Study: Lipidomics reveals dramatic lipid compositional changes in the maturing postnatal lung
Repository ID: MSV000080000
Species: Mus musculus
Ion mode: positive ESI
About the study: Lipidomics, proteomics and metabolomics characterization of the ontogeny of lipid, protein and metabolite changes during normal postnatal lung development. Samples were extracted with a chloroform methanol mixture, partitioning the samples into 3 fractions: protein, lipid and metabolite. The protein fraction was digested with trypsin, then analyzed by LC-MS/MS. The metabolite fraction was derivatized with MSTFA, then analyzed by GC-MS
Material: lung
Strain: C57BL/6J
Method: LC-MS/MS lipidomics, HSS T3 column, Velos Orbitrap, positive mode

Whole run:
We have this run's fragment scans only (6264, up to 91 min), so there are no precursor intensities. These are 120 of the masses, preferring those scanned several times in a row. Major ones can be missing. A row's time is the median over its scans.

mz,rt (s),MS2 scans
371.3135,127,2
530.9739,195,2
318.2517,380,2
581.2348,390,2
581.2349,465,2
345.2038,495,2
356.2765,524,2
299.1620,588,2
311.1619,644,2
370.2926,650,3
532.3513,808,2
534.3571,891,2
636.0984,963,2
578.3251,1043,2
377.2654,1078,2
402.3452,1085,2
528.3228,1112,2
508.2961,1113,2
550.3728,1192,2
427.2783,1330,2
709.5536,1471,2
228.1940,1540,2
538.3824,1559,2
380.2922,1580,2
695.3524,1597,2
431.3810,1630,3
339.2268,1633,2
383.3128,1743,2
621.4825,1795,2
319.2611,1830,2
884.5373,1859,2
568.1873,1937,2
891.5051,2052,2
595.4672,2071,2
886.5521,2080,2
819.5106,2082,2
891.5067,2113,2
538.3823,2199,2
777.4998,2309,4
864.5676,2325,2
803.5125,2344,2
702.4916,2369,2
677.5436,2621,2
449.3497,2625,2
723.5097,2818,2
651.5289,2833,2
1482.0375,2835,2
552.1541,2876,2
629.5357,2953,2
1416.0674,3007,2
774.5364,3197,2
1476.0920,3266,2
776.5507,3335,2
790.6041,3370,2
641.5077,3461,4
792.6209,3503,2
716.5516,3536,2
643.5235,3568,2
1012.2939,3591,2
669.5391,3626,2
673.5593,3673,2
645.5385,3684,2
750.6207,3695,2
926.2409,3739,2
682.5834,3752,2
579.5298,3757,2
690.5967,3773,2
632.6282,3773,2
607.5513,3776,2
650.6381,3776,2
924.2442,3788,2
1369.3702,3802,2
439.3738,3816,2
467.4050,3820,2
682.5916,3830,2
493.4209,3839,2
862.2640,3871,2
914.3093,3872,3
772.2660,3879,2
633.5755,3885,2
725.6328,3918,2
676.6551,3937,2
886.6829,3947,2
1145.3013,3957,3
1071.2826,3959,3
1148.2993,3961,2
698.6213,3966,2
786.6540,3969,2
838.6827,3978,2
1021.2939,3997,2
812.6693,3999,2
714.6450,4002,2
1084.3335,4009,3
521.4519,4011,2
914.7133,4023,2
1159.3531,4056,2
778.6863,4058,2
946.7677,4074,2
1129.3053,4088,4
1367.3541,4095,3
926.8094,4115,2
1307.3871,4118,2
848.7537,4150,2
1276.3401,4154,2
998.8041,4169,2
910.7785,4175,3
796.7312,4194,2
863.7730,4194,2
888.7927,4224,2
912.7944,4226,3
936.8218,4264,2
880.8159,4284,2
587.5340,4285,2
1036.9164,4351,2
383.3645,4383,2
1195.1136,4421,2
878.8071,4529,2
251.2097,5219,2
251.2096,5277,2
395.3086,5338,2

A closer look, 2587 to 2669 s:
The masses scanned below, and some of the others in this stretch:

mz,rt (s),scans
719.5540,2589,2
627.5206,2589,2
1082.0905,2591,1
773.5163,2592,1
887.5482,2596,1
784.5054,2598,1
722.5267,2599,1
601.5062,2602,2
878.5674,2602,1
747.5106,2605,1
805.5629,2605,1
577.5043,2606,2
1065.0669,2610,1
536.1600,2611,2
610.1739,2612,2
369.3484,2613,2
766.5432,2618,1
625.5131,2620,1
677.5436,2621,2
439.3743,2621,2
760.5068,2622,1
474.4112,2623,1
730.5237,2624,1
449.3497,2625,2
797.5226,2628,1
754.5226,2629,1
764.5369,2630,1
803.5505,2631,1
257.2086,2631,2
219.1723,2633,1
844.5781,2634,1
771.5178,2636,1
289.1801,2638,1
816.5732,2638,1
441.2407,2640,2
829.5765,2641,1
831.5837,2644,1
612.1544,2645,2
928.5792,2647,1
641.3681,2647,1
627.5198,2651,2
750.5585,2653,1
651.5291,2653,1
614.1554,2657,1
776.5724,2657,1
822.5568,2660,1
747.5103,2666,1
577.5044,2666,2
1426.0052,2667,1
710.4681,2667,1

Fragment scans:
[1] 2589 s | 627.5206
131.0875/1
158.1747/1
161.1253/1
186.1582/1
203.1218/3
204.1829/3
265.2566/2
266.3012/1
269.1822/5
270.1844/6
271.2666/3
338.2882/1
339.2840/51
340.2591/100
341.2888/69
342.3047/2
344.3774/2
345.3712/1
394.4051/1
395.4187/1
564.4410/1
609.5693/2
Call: Tentative composition C41H69O4+. What was isolated is the M+2 isotope of that ion.

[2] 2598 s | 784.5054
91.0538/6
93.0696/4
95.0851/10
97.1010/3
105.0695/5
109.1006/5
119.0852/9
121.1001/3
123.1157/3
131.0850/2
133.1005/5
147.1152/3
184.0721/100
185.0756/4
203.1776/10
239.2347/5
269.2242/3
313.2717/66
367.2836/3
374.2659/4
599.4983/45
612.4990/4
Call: [M+H]+ of PS 36:4, C42H74NO10P (rule-based lipid annotation). Sum composition; the individual chains are not resolved.
Annotated peaks:
- 91.0538 = C7H7+
- 95.0851 = C7H11+
- 105.0695 = C8H9+
- 109.1006 = C8H13+
- 119.0852 = C9H11+
- 133.1005 = C10H13+
- 203.1776 = C15H23+
- 239.2347 = C16H31O+
- 313.2717 = C19H37O3+
- 599.4983 = C39H67O4+

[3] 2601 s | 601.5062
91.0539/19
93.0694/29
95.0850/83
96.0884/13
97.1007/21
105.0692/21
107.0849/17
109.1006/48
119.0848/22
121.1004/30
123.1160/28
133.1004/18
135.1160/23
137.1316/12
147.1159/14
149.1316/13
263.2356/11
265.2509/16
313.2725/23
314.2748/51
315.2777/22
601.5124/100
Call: By mass alone: 149.1316 C11H17+, 147.1159 C11H15+, 137.1316 C10H17+, 135.1160 C10H15+, 133.1004 C10H13+, 123.1160 C9H15+, 121.1004 C9H13+, 119.0848 C9H11+, 109.1006 C8H13+, 107.0849 C8H11+, 105.0692 C8H9+, 97.1007 C7H13+, 95.0850 C7H11+, 93.0694 C7H9+, 91.0539 C7H7+. Possible markers: 91.0539 (benzyl or tropylium).

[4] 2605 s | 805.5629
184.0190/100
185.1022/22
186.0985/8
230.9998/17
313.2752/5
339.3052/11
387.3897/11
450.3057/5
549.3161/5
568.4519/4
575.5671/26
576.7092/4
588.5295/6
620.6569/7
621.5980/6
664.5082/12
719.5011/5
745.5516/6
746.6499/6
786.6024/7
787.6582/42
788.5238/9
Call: Tentative composition C42H82N2O10P+.

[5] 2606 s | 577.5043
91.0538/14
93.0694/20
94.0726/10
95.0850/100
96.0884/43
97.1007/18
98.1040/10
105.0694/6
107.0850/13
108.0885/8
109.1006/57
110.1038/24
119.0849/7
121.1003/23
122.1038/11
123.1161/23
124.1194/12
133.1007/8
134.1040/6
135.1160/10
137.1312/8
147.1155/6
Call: By mass alone: 147.1155 C11H15+, 137.1312 C10H17+, 135.1160 C10H15+, 133.1007 C10H13+, 123.1161 C9H15+, 121.1003 C9H13+, 119.0849 C9H11+, 109.1006 C8H13+, 107.0850 C8H11+, 105.0694 C8H9+, 97.1007 C7H13+, 95.0850 C7H11+, 93.0694 C7H9+, 91.0538 C7H7+.

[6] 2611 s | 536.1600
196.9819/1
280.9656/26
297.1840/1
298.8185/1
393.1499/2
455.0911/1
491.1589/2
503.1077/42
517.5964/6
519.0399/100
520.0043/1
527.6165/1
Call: Likely siloxane background ion. This scan alone may not settle the call. Confidence 0.93.

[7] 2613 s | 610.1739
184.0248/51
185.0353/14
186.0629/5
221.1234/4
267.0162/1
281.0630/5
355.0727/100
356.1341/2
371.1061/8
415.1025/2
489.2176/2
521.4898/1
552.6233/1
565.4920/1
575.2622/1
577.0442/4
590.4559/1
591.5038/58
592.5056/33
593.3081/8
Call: Likely siloxane background ion. This scan alone may not settle the call. Confidence 0.93.

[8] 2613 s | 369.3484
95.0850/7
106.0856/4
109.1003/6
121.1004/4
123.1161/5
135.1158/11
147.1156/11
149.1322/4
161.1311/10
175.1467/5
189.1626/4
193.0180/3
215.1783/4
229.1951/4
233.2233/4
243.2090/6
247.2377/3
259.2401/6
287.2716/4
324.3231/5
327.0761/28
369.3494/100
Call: Composition C27H45+; not identified further. Confidence 1.00. Class: Steroids and steroid derivatives.
Annotated peaks:
- 95.0850 = C7H11+
- 109.1003 = C8H13+
- 121.1004 = C9H13+
- 123.1161 = C9H15+
- 135.1158 = C10H15+
- 147.1156 = C11H15+
- 149.1322 = C11H17+
- 161.1311 = C12H17+
- 175.1467 = C13H19+
- 189.1626 = C14H21+
- 215.1783 = C16H23+
- 243.2090 = C18H27+
- 259.2401 = C19H31+
- 287.2716 = C21H35+
- 369.3494 = precursor

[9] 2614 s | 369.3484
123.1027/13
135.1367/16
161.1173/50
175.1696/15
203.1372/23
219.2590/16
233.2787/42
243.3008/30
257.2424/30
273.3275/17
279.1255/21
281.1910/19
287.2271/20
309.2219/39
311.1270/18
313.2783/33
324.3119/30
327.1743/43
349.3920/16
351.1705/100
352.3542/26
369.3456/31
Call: Composition C27H45+; not identified further. This scan alone may not settle the call. Some main peaks are unassigned, so the spectrum may be mixed.

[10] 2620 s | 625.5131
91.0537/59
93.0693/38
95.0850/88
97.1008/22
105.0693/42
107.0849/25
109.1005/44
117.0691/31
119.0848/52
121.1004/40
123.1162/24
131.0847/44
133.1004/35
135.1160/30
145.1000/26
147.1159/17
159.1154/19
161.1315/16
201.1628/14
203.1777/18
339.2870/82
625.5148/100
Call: Likely formula C41H70O5 ([M+H-H2O]+, ion C41H69O4+). Confidence 0.98. Class: Glycerolipids.
Annotated peaks:
- 91.0537 = C7H7+
- 93.0693 = C7H9+
- 95.0850 = C7H11+
- 97.1008 = C7H13+
- 105.0693 = C8H9+
- 107.0849 = C8H11+
- 109.1005 = C8H13+
- 117.0691 = C9H9+
- 119.0848 = C9H11+
- 121.1004 = C9H13+
- 123.1162 = C9H15+
- 131.0847 = C10H11+
- 133.1004 = C10H13+
- 135.1160 = C10H15+
- 145.1000 = C11H13+
- 147.1159 = C11H15+
- 159.1154 = C12H15+
- 161.1315 = C12H17+
- 201.1628 = C15H21+
- 203.1777 = C15H23+
- 339.2870 = C21H39O3+
- 625.5148 = precursor

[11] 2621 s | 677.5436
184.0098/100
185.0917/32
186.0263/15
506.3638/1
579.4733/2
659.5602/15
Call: Tentative formulas, best first: C37H77N2O6S+, score 0.08.

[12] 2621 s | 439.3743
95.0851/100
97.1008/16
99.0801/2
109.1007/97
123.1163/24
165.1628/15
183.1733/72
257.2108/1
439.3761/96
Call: Tentative composition C27H51O4+. Confidence 0.80. Class: Glycerolipids.
Annotated peaks:
- 95.0851 = C7H11+
- 97.1008 = C7H13+
- 109.1007 = C8H13+
- 123.1163 = C9H15+
- 165.1628 = C12H21+
- 183.1733 = C12H23O+
- 439.3761 = precursor

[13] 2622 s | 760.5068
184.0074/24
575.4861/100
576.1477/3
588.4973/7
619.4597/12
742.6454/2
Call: Tentative composition C40H75NO10P+. Confidence 0.72.
Annotated peaks:
- 575.4861 = C33H67O7+
- 588.4973 = C37H66NO4+

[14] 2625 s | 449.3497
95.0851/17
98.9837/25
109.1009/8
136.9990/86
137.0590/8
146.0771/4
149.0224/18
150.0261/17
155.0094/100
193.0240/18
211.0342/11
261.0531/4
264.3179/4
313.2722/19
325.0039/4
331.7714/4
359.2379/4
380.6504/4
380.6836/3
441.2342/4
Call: By mass alone: 109.1009 C8H13+, 95.0851 C7H11+.

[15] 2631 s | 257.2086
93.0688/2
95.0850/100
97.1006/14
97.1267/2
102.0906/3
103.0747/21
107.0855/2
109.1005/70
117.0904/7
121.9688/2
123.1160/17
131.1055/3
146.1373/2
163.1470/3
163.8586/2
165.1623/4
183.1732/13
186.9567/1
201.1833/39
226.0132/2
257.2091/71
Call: Probably MG 12:0, C15H30O4, as [M+H-H2O]+. Confidence 0.70.
Annotated peaks:
- 95.0850 = C7H11+
- 97.1006 = C7H13+
- 103.0747 = C5H11O2+
- 109.1005 = C8H13+
- 117.0904 = C6H13O2+
- 123.1160 = C9H15+
- 165.1623 = C12H21+
- 183.1732 = C12H23O+
- 201.1833 = C12H25O2+
- 257.2091 = precursor

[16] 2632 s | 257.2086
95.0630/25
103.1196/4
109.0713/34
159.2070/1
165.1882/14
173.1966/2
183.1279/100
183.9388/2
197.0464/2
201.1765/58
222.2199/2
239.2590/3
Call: Composition C15H29O3+; not identified further. This scan alone may not settle the call. Some main peaks are unassigned, so the spectrum may be mixed.

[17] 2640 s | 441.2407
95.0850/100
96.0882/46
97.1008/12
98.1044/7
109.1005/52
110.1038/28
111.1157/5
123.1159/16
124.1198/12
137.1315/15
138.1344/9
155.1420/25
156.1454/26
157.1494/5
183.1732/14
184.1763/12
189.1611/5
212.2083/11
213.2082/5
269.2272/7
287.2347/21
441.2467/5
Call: By mass alone: 155.1420 C10H19O+, 137.1315 C10H17+, 123.1159 C9H15+, 111.1157 C8H15+, 109.1005 C8H13+, 97.1008 C7H13+, 95.0850 C7H11+.

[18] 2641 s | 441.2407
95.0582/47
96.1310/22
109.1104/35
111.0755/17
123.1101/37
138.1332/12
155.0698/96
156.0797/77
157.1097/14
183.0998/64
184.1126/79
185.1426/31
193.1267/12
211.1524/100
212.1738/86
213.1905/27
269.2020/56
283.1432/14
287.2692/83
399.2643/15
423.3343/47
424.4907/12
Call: By mass alone: 156.0797 C11H10N+, 155.0698 C8H11O3+.

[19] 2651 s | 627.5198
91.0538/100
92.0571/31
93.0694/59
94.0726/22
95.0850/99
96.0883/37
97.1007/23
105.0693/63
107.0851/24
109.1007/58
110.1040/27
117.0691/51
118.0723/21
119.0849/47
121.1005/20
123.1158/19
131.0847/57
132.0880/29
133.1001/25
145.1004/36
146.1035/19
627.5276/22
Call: By mass alone: 145.1004 C11H13+, 133.1001 C10H13+, 131.0847 C10H11+, 123.1158 C9H15+, 121.1005 C9H13+, 119.0849 C9H11+, 117.0691 C9H9+, 109.1007 C8H13+, 107.0851 C8H11+, 105.0693 C8H9+, 97.1007 C7H13+, 95.0850 C7H11+, 93.0694 C7H9+, 91.0538 C7H7+. Possible markers: 91.0538 (benzyl or tropylium).

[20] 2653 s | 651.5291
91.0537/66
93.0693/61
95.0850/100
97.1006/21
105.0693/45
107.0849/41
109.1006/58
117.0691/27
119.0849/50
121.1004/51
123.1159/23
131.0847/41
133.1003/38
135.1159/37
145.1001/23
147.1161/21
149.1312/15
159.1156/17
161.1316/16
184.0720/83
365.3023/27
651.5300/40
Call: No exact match. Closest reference: DG 36:6 ([M+H-H2O]+ 595.4721), shifted by +56.0626 (+C4H8). Ion formula C43H71O4+. The scaffold is a hypothesis.
Annotated peaks:
- 91.0537 = C7H7+
- 93.0693 = C7H9+
- 95.0850 = C7H11+
- 97.1006 = C7H13+
- 105.0693 = C8H9+
- 107.0849 = C8H11+
- 109.1006 = C8H13+
- 117.0691 = C9H9+
- 119.0849 = C9H11+
- 121.1004 = C9H13+
- 123.1159 = C9H15+
- 131.0847 = C10H11+
- 133.1003 = C10H13+
- 135.1159 = C10H15+
- 145.1001 = C11H13+
- 147.1161 = C11H15+
- 149.1312 = C11H17+
- 159.1156 = C12H15+
- 161.1316 = C12H17+
- 651.5300 = precursor

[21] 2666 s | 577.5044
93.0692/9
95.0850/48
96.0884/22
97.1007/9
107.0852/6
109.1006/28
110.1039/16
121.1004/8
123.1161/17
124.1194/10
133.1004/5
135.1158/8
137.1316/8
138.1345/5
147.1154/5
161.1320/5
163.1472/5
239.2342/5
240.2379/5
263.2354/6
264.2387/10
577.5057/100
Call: By mass alone: 163.1472 C12H19+, 161.1320 C12H17+, 147.1154 C11H15+, 137.1316 C10H17+, 135.1158 C10H15+, 133.1004 C10H13+, 123.1161 C9H15+, 121.1004 C9H13+, 109.1006 C8H13+, 107.0852 C8H11+, 97.1007 C7H13+, 95.0850 C7H11+, 93.0692 C7H9+.

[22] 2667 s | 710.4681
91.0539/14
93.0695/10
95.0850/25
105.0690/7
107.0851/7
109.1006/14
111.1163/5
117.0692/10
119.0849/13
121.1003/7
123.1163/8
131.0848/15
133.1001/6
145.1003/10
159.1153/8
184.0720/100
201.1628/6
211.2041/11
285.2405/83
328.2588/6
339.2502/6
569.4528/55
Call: Composition C39H69NO8P+; not identified further. Confidence 0.99. Class: Glycerophospholipids.
Annotated peaks:
- 91.0539 = C7H7+
- 93.0695 = C7H9+
- 95.0850 = C7H11+
- 105.0690 = C8H9+
- 107.0851 = C8H11+
- 109.1006 = C8H13+
- 111.1163 = C8H15+
- 117.0692 = C9H9+
- 119.0849 = C9H11+
- 121.1003 = C9H13+
- 123.1163 = C9H15+
- 131.0848 = C10H11+
- 133.1001 = C10H13+
- 145.1003 = C11H13+
- 159.1153 = C12H15+
- 184.0720 = C5H15NO4P+
- 201.1628 = C15H21+
- 211.2041 = C14H27O+
- 285.2405 = C17H33O3+
- 339.2502 = C20H35O4+
- 569.4528 = C37H61O4+

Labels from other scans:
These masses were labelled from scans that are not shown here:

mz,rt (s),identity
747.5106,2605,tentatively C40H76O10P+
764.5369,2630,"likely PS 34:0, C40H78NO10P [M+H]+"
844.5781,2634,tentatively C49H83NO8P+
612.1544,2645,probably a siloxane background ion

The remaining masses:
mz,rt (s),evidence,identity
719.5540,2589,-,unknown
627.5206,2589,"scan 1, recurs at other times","perhaps an isotope peak of C41H69O4+ (perhaps background, or a peak's tail)"
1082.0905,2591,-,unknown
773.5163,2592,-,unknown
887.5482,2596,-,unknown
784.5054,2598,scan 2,"PS 36:4, C42H74NO10P [M+H]+"
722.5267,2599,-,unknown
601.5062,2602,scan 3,unknown
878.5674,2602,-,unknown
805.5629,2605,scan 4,tentatively C42H82N2O10P+
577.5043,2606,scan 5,unknown
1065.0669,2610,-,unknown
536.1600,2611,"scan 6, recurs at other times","probably a siloxane background ion (perhaps background, or a peak's tail)"
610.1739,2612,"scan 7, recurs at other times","probably a siloxane background ion (perhaps background, or a peak's tail)"
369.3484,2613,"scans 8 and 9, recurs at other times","C27H45+ (perhaps background, or a peak's tail)"
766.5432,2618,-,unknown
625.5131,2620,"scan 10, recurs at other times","probably C41H70O5 [M+H-H2O]+ (perhaps background, or a peak's tail)"
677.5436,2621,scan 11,unknown
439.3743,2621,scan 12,tentatively C27H51O4+
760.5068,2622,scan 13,tentatively C40H75NO10P+
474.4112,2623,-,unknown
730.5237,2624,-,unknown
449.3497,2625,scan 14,unknown
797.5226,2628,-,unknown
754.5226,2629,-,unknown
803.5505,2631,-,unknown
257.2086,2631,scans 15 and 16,"likely MG 12:0, C15H30O4 [M+H-H2O]+"
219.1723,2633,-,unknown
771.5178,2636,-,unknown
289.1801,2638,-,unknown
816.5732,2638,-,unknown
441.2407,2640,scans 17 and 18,unknown
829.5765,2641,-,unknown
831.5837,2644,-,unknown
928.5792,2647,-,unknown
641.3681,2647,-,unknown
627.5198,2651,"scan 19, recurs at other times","unknown (perhaps background, or a peak's tail)"
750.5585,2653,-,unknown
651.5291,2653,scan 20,C43H71O4+
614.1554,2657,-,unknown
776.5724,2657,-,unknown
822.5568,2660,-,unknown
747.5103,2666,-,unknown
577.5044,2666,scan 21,unknown
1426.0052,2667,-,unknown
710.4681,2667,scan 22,C39H69NO8P+